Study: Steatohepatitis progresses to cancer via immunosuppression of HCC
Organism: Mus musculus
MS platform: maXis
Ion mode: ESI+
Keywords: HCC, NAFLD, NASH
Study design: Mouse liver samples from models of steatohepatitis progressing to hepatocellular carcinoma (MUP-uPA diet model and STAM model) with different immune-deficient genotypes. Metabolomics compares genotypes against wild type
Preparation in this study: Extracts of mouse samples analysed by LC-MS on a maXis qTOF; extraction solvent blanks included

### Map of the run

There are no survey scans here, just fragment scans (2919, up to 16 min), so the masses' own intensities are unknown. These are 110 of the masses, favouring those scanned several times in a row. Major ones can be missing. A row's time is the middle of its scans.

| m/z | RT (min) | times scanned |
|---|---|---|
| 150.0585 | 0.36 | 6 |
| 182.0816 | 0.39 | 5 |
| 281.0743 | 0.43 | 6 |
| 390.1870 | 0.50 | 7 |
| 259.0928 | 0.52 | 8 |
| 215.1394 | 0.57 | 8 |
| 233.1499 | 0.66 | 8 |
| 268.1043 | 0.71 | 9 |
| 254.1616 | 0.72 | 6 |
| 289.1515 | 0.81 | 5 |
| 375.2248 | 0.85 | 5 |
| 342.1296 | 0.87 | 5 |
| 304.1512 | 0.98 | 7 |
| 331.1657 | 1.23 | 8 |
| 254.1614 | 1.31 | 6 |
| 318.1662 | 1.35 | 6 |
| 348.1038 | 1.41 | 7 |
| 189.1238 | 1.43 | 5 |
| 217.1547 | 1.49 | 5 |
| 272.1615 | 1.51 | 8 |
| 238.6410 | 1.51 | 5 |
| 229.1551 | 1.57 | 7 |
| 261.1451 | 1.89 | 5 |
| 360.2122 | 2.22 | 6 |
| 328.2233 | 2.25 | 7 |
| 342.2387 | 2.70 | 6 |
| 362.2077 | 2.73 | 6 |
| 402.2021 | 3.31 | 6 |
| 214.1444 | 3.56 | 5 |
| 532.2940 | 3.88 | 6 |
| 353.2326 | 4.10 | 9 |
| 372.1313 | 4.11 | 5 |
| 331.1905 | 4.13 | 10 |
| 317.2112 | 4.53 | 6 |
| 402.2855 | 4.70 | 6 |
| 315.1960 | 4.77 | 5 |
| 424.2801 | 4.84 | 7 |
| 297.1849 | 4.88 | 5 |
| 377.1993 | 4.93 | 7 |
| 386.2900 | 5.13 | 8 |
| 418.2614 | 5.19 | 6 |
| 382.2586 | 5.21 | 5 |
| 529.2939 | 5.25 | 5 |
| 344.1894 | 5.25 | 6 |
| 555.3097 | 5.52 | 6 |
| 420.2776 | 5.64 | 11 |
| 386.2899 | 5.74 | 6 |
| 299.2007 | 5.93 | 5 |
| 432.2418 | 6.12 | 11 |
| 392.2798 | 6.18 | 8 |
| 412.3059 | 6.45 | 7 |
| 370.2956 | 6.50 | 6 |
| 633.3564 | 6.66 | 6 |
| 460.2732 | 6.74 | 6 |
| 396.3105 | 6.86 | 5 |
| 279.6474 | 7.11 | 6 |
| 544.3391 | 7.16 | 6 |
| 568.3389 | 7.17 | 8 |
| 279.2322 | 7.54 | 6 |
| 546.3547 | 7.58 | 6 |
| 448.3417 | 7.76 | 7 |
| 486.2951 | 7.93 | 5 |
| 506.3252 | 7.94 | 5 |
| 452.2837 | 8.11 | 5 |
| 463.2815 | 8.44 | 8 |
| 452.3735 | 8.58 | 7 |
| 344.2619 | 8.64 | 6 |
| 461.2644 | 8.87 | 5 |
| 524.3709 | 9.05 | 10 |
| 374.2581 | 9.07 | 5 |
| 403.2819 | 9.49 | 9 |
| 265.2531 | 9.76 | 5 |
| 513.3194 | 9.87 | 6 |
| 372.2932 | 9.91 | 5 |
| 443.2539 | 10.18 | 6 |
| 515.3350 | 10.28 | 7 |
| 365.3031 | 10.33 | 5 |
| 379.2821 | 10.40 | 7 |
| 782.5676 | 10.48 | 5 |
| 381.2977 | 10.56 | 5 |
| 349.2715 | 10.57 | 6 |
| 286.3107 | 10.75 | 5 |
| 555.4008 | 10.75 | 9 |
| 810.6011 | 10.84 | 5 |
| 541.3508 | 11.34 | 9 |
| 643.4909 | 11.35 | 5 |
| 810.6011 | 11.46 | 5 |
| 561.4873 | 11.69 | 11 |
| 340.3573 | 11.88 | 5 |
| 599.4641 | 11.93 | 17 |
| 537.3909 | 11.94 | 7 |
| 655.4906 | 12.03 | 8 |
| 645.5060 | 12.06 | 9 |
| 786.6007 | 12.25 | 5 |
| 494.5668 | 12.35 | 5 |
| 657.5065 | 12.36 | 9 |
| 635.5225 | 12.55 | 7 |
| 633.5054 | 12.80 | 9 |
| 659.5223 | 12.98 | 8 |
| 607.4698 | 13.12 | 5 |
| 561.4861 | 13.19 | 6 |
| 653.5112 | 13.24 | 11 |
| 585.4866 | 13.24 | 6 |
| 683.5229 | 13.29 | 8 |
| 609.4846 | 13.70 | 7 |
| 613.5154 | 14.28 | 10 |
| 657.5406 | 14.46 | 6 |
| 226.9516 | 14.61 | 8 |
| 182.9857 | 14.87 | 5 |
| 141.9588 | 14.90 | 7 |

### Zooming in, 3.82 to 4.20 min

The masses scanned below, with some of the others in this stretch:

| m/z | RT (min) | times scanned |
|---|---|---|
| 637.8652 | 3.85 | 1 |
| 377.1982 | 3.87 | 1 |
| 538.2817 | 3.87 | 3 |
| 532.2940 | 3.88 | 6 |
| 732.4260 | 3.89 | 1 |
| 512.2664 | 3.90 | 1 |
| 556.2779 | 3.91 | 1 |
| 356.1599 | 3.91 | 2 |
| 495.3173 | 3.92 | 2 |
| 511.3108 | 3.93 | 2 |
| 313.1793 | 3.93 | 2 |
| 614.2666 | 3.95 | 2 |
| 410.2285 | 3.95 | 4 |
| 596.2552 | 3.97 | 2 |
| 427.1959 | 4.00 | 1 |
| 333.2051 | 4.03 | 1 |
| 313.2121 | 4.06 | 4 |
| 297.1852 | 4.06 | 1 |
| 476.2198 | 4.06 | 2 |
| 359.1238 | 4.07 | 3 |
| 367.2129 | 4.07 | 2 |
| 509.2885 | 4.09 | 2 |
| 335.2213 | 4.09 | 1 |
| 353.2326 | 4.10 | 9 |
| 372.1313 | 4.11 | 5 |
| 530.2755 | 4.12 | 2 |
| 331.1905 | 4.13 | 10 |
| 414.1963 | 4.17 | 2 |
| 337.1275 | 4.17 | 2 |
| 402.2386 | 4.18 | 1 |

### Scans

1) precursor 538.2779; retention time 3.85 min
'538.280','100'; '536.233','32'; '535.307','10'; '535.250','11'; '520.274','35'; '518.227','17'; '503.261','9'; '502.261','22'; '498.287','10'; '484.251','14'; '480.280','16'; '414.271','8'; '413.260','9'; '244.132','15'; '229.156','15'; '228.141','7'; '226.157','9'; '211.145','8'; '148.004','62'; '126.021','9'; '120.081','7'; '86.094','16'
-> Best ion formula, uncertain: C26H45NNaO7S+. (p = 0.60)

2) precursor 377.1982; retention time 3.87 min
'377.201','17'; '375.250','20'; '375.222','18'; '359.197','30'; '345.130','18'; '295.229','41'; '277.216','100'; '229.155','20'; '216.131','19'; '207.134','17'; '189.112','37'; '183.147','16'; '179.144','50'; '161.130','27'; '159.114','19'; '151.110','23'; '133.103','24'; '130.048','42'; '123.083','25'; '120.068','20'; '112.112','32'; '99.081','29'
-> Best ion formula, uncertain: C21H29O6+. This spectrum alone may not be enough to confirm it. Much of the strong signal is not assigned to this ion.

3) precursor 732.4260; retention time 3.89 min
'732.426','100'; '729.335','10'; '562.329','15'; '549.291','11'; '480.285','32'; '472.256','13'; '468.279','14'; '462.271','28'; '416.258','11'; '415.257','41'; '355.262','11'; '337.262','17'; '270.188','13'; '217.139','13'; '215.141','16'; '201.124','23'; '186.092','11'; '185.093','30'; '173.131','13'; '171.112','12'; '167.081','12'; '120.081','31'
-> Likely formula C36H57N7O9 ([M+H]+, ion C36H58N7O9+). This scan alone may not settle the call. (p = 0.79)

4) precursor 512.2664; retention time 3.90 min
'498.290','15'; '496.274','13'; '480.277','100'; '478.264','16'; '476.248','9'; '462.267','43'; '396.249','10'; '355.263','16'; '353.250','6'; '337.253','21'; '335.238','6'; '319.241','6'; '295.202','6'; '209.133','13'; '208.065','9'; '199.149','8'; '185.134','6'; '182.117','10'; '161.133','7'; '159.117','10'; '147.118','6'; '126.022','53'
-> Best ion formula, uncertain: C26H42NO7S+. This scan alone may not settle the call.

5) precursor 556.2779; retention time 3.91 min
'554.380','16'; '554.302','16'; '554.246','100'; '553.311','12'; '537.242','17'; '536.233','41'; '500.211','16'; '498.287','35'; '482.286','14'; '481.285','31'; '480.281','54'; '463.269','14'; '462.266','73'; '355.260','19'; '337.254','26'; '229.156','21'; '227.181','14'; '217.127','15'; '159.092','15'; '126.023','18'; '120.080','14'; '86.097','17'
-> Low-mass fragments fit 120.080 C8H10N+, 86.097 C5H12N+. Often a marker: 86.097 (leucine or isoleucine immonium); isomers are possible.

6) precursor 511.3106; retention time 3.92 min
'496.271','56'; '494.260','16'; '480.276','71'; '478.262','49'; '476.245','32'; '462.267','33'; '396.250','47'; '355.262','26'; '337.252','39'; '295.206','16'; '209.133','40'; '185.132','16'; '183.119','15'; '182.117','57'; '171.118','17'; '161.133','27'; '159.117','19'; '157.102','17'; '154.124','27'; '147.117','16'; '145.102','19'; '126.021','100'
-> Likely formula C25H42N4O7 ([M+H]+, ion C25H43N4O7+). This scan alone may not settle the call. (p = 0.81)

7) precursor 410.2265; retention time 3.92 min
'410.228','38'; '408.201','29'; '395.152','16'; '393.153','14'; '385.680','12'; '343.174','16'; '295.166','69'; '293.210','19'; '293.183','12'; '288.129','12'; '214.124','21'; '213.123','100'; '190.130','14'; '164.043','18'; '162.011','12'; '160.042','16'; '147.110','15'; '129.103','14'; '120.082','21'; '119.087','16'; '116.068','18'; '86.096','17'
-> Best ion formula, uncertain: C20H32N3O6+. This scan alone may not settle the call. (p = 0.72).
Ranked candidates for C20H31N3O6 [M+H]+: 0.24 CC(C)(C)OC(=O)N1CCCC1C(=O)N1CCCC1C(=O)N1CCCC1C(=O)O | 0.07 O=CN(O)CC(CC1CCCC1)C(=O)N1CCCC1C(=O)NC(=O)OC1CCC1 | 0.69 none of these

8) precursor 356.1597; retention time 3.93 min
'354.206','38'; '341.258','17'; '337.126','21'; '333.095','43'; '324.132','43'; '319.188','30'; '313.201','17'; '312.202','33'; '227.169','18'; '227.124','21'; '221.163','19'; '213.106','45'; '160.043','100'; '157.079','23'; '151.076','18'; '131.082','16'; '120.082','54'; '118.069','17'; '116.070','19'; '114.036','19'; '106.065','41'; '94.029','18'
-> Precursor loses CH4O to 324.132. Low-mass fragments fit 116.070 C5H10NO2+, 106.065 C7H8N+, 94.029 C5H4NO+.

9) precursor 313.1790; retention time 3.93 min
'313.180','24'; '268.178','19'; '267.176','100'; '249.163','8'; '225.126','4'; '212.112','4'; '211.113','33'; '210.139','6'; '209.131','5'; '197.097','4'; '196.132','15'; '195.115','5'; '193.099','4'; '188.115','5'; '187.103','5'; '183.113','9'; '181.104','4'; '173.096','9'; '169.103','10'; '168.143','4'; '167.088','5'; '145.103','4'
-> Composition C20H25O3+; not identified further. This scan alone may not settle the call. (p = 0.94)

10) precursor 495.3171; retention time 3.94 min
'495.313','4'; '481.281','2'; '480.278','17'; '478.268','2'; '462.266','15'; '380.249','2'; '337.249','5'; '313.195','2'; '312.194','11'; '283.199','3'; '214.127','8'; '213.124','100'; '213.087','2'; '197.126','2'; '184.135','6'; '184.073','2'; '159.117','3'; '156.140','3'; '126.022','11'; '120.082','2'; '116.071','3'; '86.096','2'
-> Best ion formula, uncertain: C25H43N4O6+. (p = 0.62)

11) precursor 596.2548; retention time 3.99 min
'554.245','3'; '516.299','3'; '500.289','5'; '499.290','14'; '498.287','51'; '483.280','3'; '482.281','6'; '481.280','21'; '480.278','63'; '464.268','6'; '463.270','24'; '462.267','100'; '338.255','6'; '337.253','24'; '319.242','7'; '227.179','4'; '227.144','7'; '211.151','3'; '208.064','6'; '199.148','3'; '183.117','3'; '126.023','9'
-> Tentatively 3-Sulfocholyltaurine, CC(CCC(=O)NCCS(=O)(=O)O)C1CCC2C3C(O)CC4CC(OS(=O)(=O)O)CCC4(C)C3CC(O)C12C or a related isomer (C26H45NO10S2, [M+H]+). (p = 0.52). Likely class: Steroids and steroid derivatives.
Ranked candidates for C26H45NO10S2 [M+H]+: 0.32 3-Sulfocholyltaurine, CC(CCC(=O)NCCS(=O)(=O)O)C1CCC2C3C(O)CC4CC(OS(=O)(=O)O)CCC4(C)C3CC(O)C12C | 0.07 CC(CCC(=O)NCCS(=O)(=O)O)C1CCC2C3C(OS(=O)(=O)O)CC4CC(O)CCC4(C)C3CC(O)C12C | 0.03 CC(CCC(=O)NCCS(=O)(=O)O)C1CCC2C3C(OS(=O)(=O)O)C(O)C4CC(O)CCC4(C)C3CCC12C | 0.58 none of these

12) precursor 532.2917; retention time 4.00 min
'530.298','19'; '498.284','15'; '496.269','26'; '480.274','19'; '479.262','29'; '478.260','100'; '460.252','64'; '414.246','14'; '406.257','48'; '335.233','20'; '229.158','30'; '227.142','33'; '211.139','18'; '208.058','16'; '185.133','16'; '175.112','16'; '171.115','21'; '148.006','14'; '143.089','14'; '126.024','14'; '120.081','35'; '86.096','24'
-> Best ion formula, uncertain: C26H46NO8S+. (p = 0.81).
Ranked candidates for C26H45NO8S [M+H]+: 0.07 CC(CCC(=O)NCCS(=O)(=O)O)C1CCC2C3C(O)CC4C(O)C(O)CCC4(C)C3CC(O)C12C | 0.05 CC(CCC(=O)NCCS(=O)(=O)O)C1CCC2(O)C3C(O)CC4CC(O)CC(O)C4(C)C3CCC12C | 0.03 CC(CCC(=O)NCCS(=O)(=O)O)C1CCC2C3C(O)C(O)C4CC(O)CCC4(C)C3CC(O)C12C (in silico) | 0.85 none of these

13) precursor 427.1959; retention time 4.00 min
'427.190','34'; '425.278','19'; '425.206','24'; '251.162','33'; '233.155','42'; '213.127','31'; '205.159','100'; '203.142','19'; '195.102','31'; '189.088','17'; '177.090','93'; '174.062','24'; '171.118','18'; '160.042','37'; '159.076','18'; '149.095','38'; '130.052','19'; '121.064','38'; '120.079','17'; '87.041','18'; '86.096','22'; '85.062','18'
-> Low-mass fragments fit 171.118 C13H15+, 159.076 C6H11N2O3+, 86.096 C5H12N+. Often a marker: 86.096 (leucine or isoleucine immonium); isomers are possible.

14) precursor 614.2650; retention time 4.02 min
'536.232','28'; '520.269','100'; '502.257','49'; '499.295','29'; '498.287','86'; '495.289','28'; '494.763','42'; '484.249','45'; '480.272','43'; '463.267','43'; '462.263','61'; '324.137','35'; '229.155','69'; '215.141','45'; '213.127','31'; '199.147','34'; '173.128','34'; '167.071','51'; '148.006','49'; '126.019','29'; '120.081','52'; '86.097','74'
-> Low-mass fragments fit 126.019 C5H4NO3+, 120.081 C8H10N+, 86.097 C5H12N+. Often a marker: 120.081 (phenylalanine immonium), 86.097 (leucine or isoleucine immonium); isomers are possible.

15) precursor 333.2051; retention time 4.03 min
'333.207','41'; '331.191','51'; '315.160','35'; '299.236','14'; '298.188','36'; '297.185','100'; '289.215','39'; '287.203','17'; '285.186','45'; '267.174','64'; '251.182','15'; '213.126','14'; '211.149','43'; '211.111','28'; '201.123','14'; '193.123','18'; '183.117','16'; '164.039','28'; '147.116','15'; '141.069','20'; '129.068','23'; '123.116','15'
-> Composition C20H29O4+; not identified further.

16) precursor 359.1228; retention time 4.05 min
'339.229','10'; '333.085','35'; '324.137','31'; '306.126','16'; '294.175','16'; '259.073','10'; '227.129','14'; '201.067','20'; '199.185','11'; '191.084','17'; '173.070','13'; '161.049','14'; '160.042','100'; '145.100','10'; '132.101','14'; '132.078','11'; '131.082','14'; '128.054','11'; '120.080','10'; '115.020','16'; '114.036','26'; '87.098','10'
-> Low-mass fragments fit 120.080 C8H10N+.

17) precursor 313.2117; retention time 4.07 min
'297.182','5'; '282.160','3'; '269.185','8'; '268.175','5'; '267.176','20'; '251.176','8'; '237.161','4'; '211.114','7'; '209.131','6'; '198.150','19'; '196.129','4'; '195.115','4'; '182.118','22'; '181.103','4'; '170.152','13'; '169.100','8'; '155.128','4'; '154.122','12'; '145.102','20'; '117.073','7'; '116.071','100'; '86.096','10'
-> Likely formula C16H28N2O4 ([M+H]+, ion C16H29N2O4+). (p = 0.96) Likely class: Carboxylic acids and derivatives.

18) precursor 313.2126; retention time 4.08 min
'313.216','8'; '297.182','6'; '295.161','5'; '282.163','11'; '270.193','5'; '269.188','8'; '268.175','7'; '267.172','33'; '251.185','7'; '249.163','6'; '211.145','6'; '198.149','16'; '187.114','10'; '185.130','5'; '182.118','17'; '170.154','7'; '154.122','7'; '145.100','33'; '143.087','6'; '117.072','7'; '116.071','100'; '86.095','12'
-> Likely formula C16H28N2O4 ([M+H]+, ion C16H29N2O4+). This scan alone may not settle the call. (p = 0.91)

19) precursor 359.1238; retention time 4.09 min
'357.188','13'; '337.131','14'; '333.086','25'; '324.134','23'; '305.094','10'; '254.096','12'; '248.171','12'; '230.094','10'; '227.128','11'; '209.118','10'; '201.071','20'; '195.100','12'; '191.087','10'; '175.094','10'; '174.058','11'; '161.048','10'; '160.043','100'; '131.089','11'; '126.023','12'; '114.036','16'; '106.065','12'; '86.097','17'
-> Low-mass fragments fit 106.065 C7H8N+, 86.097 C5H12N+. Often a marker: 86.097 (leucine or isoleucine immonium); isomers are possible.

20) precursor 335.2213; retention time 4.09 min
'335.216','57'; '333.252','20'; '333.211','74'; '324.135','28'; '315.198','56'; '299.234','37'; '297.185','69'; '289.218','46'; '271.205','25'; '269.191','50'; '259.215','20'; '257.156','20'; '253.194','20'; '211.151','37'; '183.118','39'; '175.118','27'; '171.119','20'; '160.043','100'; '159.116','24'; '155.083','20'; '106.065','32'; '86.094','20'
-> Precursor loses CH2O2 + H2O to 271.205. Low-mass fragments fit 159.116 C12H15+, 106.065 C7H8N+.

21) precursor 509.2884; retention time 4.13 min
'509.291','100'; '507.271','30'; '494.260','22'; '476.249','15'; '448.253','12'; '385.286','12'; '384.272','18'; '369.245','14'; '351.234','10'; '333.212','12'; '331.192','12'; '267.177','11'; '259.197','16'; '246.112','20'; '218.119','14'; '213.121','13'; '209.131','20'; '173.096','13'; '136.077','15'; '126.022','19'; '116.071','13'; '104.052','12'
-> Likely formula C23H44N2O8S ([M+H]+, ion C23H45N2O8S+). This scan alone may not settle the call. (p = 0.83).
Ranked candidates for C23H44N2O8S [M+H]+: 0.17 C[N+](C)(C)CC(CC(=O)[O-])OC(=O)CCCCCCCCCCCCC(=O)NCCS(=O)(=O)O (in silico) | 0.83 none of these

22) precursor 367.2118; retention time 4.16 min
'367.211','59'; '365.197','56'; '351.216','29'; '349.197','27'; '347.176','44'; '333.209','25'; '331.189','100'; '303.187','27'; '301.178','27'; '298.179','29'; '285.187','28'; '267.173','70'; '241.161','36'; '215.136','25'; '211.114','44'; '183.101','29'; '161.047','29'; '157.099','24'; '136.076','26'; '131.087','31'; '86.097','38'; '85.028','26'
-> Precursor loses 2 H2O to 331.189. Low-mass fragments fit 86.097 C5H12N+, 85.028 C4H5O2+. Often a marker: 86.097 (leucine or isoleucine immonium); isomers are possible.

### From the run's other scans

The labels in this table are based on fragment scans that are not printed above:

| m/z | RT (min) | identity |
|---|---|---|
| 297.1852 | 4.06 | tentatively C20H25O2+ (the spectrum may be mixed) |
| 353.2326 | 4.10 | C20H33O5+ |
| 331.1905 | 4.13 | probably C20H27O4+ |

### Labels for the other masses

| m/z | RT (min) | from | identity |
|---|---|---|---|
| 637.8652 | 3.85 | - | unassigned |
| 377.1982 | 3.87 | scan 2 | tentatively C21H29O6+ (the spectrum may be mixed) |
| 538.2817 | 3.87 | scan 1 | tentatively C26H45NNaO7S+ |
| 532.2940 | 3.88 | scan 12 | tentatively C26H46NO8S+ |
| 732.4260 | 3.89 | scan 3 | probably C36H57N7O9 [M+H]+ |
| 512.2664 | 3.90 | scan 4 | tentatively C26H42NO7S+ |
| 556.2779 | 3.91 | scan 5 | unassigned |
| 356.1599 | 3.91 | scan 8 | unassigned |
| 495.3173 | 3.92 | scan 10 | tentatively C25H43N4O6+ |
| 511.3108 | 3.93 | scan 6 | probably C25H42N4O7 [M+H]+ |
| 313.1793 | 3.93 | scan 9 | probably C20H25O3+ |
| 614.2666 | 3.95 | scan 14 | unassigned |
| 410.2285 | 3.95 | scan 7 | tentatively C20H32N3O6+ |
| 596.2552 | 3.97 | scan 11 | tentatively 3-Sulfocholyltaurine or an isomer, C26H45NO10S2 [M+H]+ |
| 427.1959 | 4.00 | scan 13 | unassigned |
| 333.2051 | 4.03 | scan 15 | probably C20H29O4+ |
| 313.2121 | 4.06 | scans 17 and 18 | probably C16H28N2O4 [M+H]+ |
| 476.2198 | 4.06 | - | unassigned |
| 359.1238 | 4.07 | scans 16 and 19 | unassigned |
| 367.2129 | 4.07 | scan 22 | unassigned |
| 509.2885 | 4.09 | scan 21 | probably C23H44N2O8S [M+H]+ |
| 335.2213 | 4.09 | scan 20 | unassigned |
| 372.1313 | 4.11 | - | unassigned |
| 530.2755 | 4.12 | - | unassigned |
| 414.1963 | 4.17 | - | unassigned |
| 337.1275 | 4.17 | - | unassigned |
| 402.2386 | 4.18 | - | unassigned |